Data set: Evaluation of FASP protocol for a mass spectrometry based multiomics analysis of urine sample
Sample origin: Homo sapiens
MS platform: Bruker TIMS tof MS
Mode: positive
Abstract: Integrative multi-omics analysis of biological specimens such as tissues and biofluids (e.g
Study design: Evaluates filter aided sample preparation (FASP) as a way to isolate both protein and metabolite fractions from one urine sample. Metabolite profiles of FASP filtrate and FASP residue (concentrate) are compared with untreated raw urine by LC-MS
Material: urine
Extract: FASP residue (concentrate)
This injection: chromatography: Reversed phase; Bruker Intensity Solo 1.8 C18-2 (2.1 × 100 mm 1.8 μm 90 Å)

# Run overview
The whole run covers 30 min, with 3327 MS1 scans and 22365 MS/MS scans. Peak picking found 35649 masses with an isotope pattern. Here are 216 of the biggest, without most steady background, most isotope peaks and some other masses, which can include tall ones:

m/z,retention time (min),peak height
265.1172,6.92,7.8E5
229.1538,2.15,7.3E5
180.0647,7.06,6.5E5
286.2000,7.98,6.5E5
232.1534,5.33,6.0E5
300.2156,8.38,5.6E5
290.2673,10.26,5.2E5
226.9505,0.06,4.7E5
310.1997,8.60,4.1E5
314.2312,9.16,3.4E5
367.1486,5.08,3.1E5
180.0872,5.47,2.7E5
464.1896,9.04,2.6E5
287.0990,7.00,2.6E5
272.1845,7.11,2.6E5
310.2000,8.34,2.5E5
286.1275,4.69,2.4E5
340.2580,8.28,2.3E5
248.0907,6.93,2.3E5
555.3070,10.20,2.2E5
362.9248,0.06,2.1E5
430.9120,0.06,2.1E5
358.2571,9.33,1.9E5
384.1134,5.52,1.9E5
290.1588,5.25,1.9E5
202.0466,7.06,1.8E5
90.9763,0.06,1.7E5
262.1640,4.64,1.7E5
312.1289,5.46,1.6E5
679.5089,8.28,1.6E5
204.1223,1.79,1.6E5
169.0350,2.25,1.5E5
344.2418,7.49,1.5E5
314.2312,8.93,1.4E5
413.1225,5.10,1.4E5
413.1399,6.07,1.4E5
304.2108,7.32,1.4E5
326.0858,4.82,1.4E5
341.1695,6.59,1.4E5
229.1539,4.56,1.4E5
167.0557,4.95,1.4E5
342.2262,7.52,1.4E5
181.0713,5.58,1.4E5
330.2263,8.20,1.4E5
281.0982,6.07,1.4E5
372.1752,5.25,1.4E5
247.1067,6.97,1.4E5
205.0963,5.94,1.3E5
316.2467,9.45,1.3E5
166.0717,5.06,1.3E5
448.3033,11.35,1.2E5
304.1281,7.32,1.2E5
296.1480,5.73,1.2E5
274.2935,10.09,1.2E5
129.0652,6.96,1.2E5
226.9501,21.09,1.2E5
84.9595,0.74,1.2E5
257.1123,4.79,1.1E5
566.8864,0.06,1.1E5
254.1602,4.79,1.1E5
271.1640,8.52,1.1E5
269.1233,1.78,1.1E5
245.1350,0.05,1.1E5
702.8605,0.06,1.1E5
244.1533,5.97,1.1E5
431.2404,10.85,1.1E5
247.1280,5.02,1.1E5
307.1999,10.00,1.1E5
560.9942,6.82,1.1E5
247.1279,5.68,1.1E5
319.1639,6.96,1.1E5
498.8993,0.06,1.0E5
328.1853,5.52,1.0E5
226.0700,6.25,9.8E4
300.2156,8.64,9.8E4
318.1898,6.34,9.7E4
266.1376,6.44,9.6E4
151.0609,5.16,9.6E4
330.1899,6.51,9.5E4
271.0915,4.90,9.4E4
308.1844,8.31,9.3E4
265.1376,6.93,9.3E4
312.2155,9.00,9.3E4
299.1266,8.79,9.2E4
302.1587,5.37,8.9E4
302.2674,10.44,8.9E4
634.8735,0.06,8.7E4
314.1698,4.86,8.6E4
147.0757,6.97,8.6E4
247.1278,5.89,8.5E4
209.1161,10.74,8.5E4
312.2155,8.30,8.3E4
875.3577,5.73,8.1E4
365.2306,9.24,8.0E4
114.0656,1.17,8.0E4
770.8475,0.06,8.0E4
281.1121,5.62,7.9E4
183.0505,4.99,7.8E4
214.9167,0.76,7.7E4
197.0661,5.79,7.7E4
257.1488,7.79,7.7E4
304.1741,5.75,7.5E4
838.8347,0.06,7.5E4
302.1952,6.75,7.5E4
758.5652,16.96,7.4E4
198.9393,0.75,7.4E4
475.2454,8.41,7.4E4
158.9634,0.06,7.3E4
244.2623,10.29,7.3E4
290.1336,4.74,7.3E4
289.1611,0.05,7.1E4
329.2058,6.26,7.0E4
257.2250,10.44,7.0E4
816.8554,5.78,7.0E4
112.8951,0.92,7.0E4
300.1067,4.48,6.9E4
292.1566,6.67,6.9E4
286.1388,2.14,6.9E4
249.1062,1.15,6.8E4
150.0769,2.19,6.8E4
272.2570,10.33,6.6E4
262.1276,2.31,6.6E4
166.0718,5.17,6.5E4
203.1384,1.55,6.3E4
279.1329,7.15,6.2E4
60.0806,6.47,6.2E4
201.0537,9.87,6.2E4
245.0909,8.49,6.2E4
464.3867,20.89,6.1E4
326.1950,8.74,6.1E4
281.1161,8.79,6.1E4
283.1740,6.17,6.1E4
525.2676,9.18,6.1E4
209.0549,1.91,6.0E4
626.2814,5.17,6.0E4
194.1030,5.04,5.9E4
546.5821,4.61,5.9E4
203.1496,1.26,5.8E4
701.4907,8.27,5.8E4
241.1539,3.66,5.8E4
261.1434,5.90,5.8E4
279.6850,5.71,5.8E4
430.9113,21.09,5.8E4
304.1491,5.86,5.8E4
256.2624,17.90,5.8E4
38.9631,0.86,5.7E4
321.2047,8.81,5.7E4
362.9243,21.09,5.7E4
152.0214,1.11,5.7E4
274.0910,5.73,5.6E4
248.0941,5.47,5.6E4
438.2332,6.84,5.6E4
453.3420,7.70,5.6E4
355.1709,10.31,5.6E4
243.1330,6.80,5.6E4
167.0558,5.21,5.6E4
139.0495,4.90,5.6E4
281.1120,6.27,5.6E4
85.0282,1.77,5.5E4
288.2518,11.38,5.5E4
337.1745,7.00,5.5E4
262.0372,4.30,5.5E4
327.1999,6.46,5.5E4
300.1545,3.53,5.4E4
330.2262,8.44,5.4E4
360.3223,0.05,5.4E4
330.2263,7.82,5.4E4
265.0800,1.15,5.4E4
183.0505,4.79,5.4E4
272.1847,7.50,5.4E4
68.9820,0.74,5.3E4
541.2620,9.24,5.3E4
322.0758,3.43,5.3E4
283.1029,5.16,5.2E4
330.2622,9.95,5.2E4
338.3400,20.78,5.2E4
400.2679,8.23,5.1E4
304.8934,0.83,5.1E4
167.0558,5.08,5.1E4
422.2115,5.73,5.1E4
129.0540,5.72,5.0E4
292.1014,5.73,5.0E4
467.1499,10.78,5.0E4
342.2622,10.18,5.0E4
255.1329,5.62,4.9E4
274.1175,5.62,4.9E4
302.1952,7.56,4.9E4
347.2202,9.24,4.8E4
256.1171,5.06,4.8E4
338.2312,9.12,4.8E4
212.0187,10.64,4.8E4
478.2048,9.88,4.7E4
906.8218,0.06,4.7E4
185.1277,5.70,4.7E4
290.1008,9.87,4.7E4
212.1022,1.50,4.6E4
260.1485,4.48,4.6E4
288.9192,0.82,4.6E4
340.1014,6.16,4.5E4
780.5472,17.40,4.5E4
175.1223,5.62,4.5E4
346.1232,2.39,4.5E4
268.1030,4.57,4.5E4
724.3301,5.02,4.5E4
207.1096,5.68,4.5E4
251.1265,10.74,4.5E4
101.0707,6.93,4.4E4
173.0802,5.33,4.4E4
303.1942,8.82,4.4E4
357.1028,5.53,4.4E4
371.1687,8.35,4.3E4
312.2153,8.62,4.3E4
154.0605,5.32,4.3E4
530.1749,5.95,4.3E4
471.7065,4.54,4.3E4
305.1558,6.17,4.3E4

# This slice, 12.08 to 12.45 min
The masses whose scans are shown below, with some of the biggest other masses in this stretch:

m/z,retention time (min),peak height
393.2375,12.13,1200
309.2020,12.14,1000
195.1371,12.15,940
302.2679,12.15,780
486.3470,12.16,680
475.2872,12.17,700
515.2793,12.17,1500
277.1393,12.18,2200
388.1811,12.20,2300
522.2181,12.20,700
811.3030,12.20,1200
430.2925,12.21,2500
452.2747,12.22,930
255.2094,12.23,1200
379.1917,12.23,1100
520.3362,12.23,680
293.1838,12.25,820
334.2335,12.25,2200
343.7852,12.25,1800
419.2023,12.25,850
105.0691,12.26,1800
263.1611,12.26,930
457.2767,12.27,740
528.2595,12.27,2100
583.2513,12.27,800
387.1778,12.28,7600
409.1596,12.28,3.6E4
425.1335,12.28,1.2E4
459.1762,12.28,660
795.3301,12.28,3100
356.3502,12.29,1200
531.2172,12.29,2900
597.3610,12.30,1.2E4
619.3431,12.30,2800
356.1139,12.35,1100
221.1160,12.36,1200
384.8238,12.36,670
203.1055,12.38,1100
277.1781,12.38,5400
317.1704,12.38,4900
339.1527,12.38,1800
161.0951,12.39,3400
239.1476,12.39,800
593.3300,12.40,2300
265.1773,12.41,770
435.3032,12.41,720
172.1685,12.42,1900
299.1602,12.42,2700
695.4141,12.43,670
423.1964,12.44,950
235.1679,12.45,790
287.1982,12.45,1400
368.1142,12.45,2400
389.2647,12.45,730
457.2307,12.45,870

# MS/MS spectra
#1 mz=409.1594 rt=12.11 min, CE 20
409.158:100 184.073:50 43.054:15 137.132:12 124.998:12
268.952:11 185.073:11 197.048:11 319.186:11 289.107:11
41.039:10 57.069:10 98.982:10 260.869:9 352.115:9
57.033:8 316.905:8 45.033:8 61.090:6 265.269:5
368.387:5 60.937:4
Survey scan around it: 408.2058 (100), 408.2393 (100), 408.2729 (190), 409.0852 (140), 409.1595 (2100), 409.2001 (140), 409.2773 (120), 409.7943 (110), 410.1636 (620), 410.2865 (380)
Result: Small ions: 137.132 C10H17+, 57.033 C3H5O+, 43.054 C3H7+, 41.039 C3H5+. No formula scored well. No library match.

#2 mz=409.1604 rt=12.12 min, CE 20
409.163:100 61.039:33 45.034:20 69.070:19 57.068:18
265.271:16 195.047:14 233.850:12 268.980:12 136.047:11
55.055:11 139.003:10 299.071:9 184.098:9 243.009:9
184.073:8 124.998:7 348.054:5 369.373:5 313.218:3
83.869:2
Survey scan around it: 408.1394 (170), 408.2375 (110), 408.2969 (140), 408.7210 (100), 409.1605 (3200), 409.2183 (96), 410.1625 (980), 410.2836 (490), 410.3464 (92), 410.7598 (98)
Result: Ion formula probably C22H26NaO6+. A better scan would help confirm this.

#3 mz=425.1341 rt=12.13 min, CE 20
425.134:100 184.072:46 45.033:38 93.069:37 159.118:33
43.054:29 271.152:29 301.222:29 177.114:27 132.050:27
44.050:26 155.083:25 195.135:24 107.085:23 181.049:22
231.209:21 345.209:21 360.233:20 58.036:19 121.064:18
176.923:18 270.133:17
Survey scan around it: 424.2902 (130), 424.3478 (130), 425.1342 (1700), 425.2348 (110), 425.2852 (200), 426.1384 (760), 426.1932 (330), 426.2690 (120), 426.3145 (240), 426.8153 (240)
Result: Appears at about the same time as scan 2, and together they fit one molecule, C22H26O6, as [M+Na]+ there and [M+K]+ here. From this scan alone: Small ions: 121.064 C8H9O+, 107.085 C8H11+, 45.033 C2H5O+, 44.050 C2H6N+, 43.054 C3H7+. No formula scored well. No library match.

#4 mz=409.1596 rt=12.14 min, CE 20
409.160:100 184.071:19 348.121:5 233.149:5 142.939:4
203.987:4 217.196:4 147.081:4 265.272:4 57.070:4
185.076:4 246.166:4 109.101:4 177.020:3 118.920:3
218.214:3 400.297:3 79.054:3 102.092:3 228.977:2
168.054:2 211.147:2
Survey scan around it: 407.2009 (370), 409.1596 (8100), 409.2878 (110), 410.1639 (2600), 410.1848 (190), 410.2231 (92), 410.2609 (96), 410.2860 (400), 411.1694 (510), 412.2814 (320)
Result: Small ions: 109.101 C8H13+, 79.054 C6H7+, 57.070 C4H9+. No formula scored well. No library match.

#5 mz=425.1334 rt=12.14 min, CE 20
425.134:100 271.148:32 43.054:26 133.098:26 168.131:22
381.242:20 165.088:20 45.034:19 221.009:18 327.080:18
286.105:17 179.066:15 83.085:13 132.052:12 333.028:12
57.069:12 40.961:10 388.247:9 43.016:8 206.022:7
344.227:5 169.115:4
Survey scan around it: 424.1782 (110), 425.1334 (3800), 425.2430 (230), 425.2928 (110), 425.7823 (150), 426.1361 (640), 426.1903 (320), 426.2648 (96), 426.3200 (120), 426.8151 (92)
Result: Appears at about the same time as scan 2, and the two masses fit one molecule, C22H26O6, as [M+Na]+ there and [M+K]+ here. Without that clue: Small ions: 83.085 C6H11+, 43.054 C3H7+. No formula scored well. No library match.

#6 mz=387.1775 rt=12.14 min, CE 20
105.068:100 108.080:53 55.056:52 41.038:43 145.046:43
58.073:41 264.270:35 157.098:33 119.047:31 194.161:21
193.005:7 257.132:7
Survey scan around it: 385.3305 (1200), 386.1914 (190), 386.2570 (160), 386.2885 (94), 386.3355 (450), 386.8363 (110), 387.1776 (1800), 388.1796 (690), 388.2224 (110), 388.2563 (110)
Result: Appears at about the same time as scan 2, and together they fit one molecule, C22H26O6, as [M+Na]+ there and [M+H]+ here. That would make the ion C22H27O6+.

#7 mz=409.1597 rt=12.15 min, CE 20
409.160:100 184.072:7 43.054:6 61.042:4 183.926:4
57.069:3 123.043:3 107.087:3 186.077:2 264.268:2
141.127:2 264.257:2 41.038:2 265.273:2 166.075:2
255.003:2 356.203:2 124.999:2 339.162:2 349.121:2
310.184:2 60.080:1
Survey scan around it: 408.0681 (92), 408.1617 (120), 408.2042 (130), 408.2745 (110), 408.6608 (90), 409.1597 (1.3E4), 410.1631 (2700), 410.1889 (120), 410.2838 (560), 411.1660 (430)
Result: Small ions: 141.127 C9H17O+, 60.080 C3H10N+, 57.069 C4H9+, 43.054 C3H7+, 41.038 C3H5+. No formula scored well. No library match.

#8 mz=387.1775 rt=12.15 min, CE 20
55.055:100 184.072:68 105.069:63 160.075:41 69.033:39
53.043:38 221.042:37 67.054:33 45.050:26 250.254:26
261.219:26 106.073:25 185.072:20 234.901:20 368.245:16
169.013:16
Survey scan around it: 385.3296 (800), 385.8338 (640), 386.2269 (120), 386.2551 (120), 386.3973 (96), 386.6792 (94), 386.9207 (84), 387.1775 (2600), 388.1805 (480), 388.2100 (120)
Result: Elutes with scan 2, and together they fit one molecule, C22H26O6, as [M+Na]+ there and [M+H]+ here. From this scan alone: Small ions: 69.033 C4H5O+, 67.054 C5H7+. No formula scored well. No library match.

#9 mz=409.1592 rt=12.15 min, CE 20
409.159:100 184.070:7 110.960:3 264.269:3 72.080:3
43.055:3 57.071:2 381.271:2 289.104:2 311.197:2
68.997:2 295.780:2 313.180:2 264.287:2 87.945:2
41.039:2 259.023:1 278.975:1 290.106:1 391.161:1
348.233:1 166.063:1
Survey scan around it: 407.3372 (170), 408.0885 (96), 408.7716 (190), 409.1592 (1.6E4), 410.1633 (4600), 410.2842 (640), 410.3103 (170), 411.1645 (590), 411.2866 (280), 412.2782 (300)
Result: Small ions: 72.080 C4H10N+, 43.055 C3H7+. No formula scored well. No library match.

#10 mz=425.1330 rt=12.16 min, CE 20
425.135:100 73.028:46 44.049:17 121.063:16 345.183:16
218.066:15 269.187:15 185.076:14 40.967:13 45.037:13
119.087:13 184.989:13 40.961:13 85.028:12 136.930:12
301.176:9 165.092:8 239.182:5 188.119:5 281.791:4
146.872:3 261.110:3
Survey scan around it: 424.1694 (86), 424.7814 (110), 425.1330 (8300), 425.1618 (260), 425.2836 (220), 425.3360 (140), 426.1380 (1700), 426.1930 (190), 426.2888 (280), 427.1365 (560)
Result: Appears at about the same time as scan 2, and together they fit one molecule, C22H26O6, as [M+Na]+ there and [M+K]+ here. From this scan alone: Small ions: 85.028 C4H5O2+, 73.028 C3H5O2+, 44.049 C2H6N+. No formula scored well. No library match.

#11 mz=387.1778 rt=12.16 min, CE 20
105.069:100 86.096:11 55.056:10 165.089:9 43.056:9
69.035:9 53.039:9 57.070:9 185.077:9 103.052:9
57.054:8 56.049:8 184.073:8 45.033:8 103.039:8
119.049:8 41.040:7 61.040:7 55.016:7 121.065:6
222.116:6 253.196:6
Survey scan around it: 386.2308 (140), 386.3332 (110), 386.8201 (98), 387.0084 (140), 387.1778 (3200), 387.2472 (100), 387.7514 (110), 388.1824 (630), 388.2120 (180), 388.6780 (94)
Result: Comes out with scan 2, and together they fit one molecule, C22H26O6, as [M+Na]+ there and [M+H]+ here. Without that clue: Small ions: 121.065 C8H9O+, 105.069 C8H9+, 103.039 C4H7O3+, 86.096 C5H12N+, 57.070 C4H9+, 56.049 C3H6N+, 53.039 C4H5+. No formula scored well. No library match.

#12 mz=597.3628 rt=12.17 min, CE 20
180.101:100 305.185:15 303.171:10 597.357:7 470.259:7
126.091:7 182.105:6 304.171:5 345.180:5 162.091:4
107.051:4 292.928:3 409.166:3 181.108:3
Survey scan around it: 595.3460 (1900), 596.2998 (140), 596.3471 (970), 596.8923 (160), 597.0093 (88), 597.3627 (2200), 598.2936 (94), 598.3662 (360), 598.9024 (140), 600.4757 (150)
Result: Likely Stercobilinogen, CCC1C(=O)NC(Cc2[nH]c(Cc3[nH]c(CC4NC(=O)C(C)C4CC)c(C)c3CCC(=O)O)c(CCC(=O)O)c2C)C1C (C33H48N4O6, [M+H]+).
Peak formulas, by exact mass:
- 126.091: C7H12NO+
- 162.091: C10H12NO+
- 180.101: C10H14NO2+
- 303.171: C20H21N3+•
- 305.185: C17H25N2O3+
- 345.180: C19H25N2O4+
- 597.357: precursor
Possible structures for C33H48N4O6 [M+H]+ (probability):
- Stercobilinogen, CCC1C(=O)NC(Cc2[nH]c(Cc3[nH]c(CC4NC(=O)C(C)C4CC)c(C)c3CCC(=O)O)c(CCC(=O)O)c2C)C1C 72%
- other 28%

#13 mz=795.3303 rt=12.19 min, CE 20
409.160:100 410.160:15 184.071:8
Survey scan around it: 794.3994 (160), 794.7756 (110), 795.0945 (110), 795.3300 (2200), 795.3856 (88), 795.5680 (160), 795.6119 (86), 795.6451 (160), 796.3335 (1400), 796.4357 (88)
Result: Elutes with scan 2, and together they fit one molecule, C22H26O6, as [M+Na]+ there and [2M+Na]+ here. Tentatively Cc1ccc(C2OC3COC(c4ccc(C)cc4)OC3C(C(O)CO)O2)cc1 (C22H26O6, [2M+Na]+). Another ion of the same compound would help confirm this.
Peak formulas, by exact mass:
- 409.160: C22H26NaO6+

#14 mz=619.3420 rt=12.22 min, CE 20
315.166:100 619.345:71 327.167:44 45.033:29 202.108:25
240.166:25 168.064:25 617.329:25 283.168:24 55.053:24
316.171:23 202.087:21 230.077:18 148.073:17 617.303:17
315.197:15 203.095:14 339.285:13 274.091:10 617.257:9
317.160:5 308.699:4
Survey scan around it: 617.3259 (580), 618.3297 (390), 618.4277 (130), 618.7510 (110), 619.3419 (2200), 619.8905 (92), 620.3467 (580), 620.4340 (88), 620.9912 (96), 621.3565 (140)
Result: Elutes with scan 12, and the two masses fit one molecule, C33H48N4O6, as [M+H]+ there and [M+Na]+ here. Likely Stercobilinogen, CCC1C(=O)NC(Cc2[nH]c(Cc3[nH]c(CC4NC(=O)C(C)C4CC)c(C)c3CCC(=O)O)c(CCC(=O)O)c2C)C1C (C33H48N4O6, [M+Na]+). A better scan would help confirm this.
Peak formulas, by exact mass:
- 45.033: C2H5O+
- 55.053: C4H7+
- 148.073: C7H11NNaO+
- 168.064: C8H10NO3+
- 230.077: C11H13NNaO3+
- 283.168: C19H23O2+
- 315.197: C23H25N+•
- 327.167: C17H24N2NaO3+
- 619.345: precursor
Possible structures for C33H48N4O6 [M+Na]+ (probability):
- Stercobilinogen, CCC1C(=O)NC(Cc2[nH]c(Cc3[nH]c(CC4NC(=O)C(C)C4CC)c(C)c3CCC(=O)O)c(CCC(=O)O)c2C)C1C 72%
- other 28%

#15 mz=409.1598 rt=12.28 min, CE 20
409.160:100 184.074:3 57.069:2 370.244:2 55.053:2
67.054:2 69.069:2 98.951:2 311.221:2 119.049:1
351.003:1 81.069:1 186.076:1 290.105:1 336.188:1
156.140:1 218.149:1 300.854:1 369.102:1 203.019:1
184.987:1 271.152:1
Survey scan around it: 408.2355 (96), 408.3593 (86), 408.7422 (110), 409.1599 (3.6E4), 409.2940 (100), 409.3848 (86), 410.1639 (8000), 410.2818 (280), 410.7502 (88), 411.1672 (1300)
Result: Elutes with scan 13, and the two masses fit one molecule, C22H26O6, as [2M+Na]+ there and [M+Na]+ here. Without that clue: Small ions: 81.069 C6H9+, 69.069 C5H9+, 67.054 C5H7+, 55.053 C4H7+. No formula scored well. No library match.

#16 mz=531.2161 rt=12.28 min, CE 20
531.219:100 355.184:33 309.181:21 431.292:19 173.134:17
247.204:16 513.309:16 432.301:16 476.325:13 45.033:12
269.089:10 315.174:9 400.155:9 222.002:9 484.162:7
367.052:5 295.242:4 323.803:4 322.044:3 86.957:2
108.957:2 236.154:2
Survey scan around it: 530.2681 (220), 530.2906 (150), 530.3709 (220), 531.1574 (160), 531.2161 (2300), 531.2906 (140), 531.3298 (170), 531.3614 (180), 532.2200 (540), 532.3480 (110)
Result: Losses from the precursor: C6H8O6 to 355.184. Small ions: 45.033 C2H5O+. No formula scored well. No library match.

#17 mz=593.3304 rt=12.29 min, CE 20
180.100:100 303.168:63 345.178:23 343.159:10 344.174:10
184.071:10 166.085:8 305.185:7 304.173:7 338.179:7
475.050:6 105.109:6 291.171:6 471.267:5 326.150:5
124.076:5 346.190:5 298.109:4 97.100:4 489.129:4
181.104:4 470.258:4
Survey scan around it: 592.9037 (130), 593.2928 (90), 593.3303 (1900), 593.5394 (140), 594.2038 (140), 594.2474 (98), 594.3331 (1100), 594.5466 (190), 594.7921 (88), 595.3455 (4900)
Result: Tentatively Urobilinogen, CCC1=C(C)C(Cc2[nH]c(Cc3[nH]c(CC4NC(=O)C(C)=C4CC)c(C)c3CCC(=O)O)c(CCC(=O)O)c2C)NC1=O (C33H44N4O6, [M+H]+). Likely class: Tetrapyrroles and derivatives.
Peak formulas, by exact mass:
- 124.076: C7H10NO+
- 180.100: C8H12N4O+•
- 184.071: C7H10N3O3+
- 305.185: C17H25N2O3+
- 343.159: C14H23N4O6+
- 344.174: C22H22N3O+
- 345.178: C19H25N2O4+
- 346.190: C22H24N3O+
Possible structures for C33H44N4O6 [M+H]+ (probability):
- Urobilinogen, CCC1=C(C)C(Cc2[nH]c(Cc3[nH]c(CC4NC(=O)C(C)=C4CC)c(C)c3CCC(=O)O)c(CCC(=O)O)c2C)NC1=O 61%
- CCC1=C(C)C(Cc2[nH]c(Cc3[nH]c(CC4NC(=O)C(CC)=C4C)c(C)c3CCC(=O)O)c(CCC(=O)O)c2C)NC1=O 6%
- other 33%

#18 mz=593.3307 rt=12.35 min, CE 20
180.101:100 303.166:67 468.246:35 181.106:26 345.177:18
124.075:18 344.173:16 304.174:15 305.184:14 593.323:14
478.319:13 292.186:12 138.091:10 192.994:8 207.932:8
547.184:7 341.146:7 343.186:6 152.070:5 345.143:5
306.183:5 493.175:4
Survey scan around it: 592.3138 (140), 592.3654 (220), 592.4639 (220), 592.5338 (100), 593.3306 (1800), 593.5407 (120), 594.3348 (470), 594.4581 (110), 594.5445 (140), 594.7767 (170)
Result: Tentatively Urobilinogen, CCC1=C(C)C(Cc2[nH]c(Cc3[nH]c(CC4NC(=O)C(C)=C4CC)c(C)c3CCC(=O)O)c(CCC(=O)O)c2C)NC1=O (C33H44N4O6, [M+H]+). Likely class: Tetrapyrroles and derivatives.
Peak formulas, by exact mass:
- 124.075: C7H10NO+
- 138.091: C8H12NO+
- 152.070: C8H10NO2+
- 180.101: C10H14NO2+
- 292.186: C12H26N3O5+
- 303.166: C12H23N4O5+
- 304.174: C14H26NO6+
- 305.184: C17H25N2O3+
- 341.146: C14H21N4O6+
- 343.186: C16H27N2O6+
- 344.173: C19H24N2O4+•
- 345.143: C18H21N2O5+
- 468.246: C26H34N3O5+
Possible structures for C33H44N4O6 [M+H]+ (probability):
- Urobilinogen, CCC1=C(C)C(Cc2[nH]c(Cc3[nH]c(CC4NC(=O)C(C)=C4CC)c(C)c3CCC(=O)O)c(CCC(=O)O)c2C)NC1=O 61%
- CCC1=C(C)C(Cc2[nH]c(Cc3[nH]c(CC4NC(=O)C(CC)=C4C)c(C)c3CCC(=O)O)c(CCC(=O)O)c2C)NC1=O 6%
- other 33%

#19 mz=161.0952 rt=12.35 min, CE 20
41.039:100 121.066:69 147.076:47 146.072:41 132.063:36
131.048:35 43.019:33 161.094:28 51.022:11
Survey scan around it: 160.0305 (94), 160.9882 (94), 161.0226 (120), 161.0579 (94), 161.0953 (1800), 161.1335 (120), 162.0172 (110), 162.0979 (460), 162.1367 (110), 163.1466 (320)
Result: Ion formula probably C11H13O+. This spectrum alone may not be enough to confirm it.
Peak formulas, by exact mass:
- 41.039: C3H5+
- 51.022: C4H3+
- 131.048: C9H7O+ (loss of C2H6)
- 146.072: C10H10O+•
- 161.094: precursor

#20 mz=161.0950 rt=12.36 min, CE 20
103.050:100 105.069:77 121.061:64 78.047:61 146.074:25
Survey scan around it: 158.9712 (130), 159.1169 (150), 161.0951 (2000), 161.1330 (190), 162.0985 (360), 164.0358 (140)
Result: Ion formula probably C11H13O+. This spectrum alone may not be enough to confirm it. Much of the strong signal is not assigned to this ion.

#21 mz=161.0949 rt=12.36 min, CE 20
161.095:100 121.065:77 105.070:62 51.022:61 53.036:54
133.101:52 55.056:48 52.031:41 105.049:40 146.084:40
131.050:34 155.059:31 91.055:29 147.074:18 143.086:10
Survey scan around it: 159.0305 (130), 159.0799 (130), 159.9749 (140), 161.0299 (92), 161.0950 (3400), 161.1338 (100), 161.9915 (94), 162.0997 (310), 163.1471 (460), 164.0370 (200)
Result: Losses from the precursor: CO to 133.101. Small ions: 133.101 C10H13+, 51.022 C4H3+. No formula scored well. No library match.

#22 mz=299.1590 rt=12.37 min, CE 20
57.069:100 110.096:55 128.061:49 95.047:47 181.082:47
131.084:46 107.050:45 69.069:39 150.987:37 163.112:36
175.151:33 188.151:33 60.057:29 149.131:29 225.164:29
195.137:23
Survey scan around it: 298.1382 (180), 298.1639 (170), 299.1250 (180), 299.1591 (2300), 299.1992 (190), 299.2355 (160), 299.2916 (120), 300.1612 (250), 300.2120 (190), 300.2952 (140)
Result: Ion formula probably C17H24NaO3+. Another ion of the same compound would help confirm this.
Peak formulas, by exact mass:
- 57.069: C4H9+
- 69.069: C5H9+
- 128.061: C10H8+•
- 163.112: C11H15O+
- 181.082: C8H14NaO3+
- 195.137: C12H19O2+
- 225.164: C17H21+

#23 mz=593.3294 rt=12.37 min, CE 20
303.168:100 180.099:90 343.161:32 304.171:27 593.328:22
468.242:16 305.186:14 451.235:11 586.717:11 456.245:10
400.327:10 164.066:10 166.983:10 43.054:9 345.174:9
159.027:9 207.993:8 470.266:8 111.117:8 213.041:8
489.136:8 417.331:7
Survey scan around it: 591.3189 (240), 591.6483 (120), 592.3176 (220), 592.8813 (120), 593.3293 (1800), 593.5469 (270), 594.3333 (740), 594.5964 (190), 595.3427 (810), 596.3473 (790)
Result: Composition C33H45N4O6+; not identified further. A better scan would help confirm this.

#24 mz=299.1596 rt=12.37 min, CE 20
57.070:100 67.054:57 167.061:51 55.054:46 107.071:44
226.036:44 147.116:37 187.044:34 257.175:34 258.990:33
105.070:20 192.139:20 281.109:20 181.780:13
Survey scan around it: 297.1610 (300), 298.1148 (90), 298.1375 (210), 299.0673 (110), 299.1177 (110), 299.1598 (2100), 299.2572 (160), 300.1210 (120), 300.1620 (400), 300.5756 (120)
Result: Ion formula probably C17H24NaO3+. Another ion of the same compound would help confirm this.
Peak formulas, by exact mass:
- 55.054: C4H7+
- 57.070: C4H9+
- 67.054: C5H7+
- 105.070: C8H9+
- 107.071: C4H11O3+
- 147.116: C11H15+

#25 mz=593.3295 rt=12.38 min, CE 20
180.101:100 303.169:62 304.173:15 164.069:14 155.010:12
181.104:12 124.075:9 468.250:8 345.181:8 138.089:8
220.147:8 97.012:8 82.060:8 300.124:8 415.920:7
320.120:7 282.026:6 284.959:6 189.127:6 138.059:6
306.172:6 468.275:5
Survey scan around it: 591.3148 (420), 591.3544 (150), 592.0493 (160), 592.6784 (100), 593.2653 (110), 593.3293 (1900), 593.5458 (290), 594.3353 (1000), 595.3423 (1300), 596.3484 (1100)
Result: Tentatively Urobilinogen, CCC1=C(C)C(Cc2[nH]c(Cc3[nH]c(CC4NC(=O)C(C)=C4CC)c(C)c3CCC(=O)O)c(CCC(=O)O)c2C)NC1=O (C33H44N4O6, [M+H]+). Likely class: Tetrapyrroles and derivatives.
Peak formulas, by exact mass:
- 124.075: C7H10NO+
- 164.069: C7H8N4O+•
- 180.101: C10H14NO2+
- 189.127: C13H17O+
- 303.169: C17H23N2O3+
- 345.181: C19H25N2O4+
- 468.250: C31H34NO3+
Possible structures for C33H44N4O6 [M+H]+ (probability):
- Urobilinogen, CCC1=C(C)C(Cc2[nH]c(Cc3[nH]c(CC4NC(=O)C(C)=C4CC)c(C)c3CCC(=O)O)c(CCC(=O)O)c2C)NC1=O 59%
- CCC1=C(C)C(Cc2[nH]c(Cc3[nH]c(CC4NC(=O)C(CC)=C4C)c(C)c3CCC(=O)O)c(CCC(=O)O)c2C)NC1=O 6%
- other 35%

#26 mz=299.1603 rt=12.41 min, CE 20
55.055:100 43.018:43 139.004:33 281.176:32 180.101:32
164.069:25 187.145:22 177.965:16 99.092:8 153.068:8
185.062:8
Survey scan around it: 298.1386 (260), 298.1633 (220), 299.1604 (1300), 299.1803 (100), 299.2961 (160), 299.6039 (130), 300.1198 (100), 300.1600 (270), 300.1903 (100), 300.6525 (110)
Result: Composition C17H24NaO3+; not identified further. Another ion of the same compound would help confirm this.
Peak formulas, by exact mass:
- 43.018: C2H3O+
- 55.055: C4H7+

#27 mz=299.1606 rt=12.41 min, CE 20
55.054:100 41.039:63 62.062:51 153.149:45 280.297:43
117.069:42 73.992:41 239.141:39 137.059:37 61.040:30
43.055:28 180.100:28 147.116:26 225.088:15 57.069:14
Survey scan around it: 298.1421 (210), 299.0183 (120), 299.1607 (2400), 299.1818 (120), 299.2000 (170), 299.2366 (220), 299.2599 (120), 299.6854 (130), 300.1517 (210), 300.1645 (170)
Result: Composition C17H24NaO3+; not identified further. Another ion of the same compound would help confirm this.
Peak formulas, by exact mass:
- 41.039: C3H5+
- 43.055: C3H7+
- 55.054: C4H7+
- 57.069: C4H9+
- 117.069: C9H9+
- 137.059: C8H9O2+
- 147.116: C11H15+
- 225.088: C13H14NaO2+ (loss of C4H10O)

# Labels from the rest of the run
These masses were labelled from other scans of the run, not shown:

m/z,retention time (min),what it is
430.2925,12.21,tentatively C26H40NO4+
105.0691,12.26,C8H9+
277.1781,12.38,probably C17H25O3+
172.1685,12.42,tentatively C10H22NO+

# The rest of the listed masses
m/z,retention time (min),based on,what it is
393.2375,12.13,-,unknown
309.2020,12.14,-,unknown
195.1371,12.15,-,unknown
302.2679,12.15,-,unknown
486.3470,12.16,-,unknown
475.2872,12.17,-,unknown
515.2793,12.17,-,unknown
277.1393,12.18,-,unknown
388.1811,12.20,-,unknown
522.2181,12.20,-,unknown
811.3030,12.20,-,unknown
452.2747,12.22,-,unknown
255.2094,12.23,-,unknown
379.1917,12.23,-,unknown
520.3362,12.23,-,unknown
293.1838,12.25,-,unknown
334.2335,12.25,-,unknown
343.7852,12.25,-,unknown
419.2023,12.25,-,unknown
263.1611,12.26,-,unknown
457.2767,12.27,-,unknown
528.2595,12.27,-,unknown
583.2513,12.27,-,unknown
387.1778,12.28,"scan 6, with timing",probably [M+H]+ of the molecule that gives 795.3301 (C22H26O6)
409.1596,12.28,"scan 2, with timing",probably [M+Na]+ of the molecule that gives 795.3301 (C22H26O6)
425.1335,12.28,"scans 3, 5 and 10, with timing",probably [M+K]+ of the molecule that gives 795.3301 (C22H26O6)
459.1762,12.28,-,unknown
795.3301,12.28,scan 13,"tentatively Cc1ccc(C2OC3COC(c4ccc(C)cc4)OC3C(C(O)CO)O2)cc1, C22H26O6 [2M+Na]+"
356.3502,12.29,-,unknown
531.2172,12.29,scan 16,unknown
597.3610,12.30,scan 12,"likely Stercobilinogen, C33H48N4O6 [M+H]+"
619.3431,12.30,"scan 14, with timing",probably [M+Na]+ of the molecule that gives 597.3610 (likely Stercobilinogen)
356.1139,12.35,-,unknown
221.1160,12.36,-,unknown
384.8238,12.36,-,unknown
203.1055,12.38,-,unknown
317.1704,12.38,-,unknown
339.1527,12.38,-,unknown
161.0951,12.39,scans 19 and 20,tentatively C11H13O+
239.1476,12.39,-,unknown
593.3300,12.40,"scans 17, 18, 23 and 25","tentatively Urobilinogen, C33H44N4O6 [M+H]+"
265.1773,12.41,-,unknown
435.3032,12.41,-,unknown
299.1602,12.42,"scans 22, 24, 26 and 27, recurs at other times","tentatively C17H24NaO3+ (perhaps background, or a peak's tail)"
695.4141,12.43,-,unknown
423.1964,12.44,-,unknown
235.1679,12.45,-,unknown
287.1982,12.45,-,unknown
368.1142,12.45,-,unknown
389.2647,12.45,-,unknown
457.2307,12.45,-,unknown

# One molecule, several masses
- At 12.28 min, 4 masses probably come from one molecule, tentatively Cc1ccc(C2OC3COC(c4ccc(C)cc4)OC3C(C(O)CO)O2)cc1 (C22H26O6): 795.3301 [2M+Na]+, 387.1778 [M+H]+, 409.1596 [M+Na]+ and 425.1335 [M+K]+.
- At 12.30 min, 2 masses probably come from one molecule, likely Stercobilinogen (C33H48N4O6): 597.3610 [M+H]+ and 619.3431 [M+Na]+.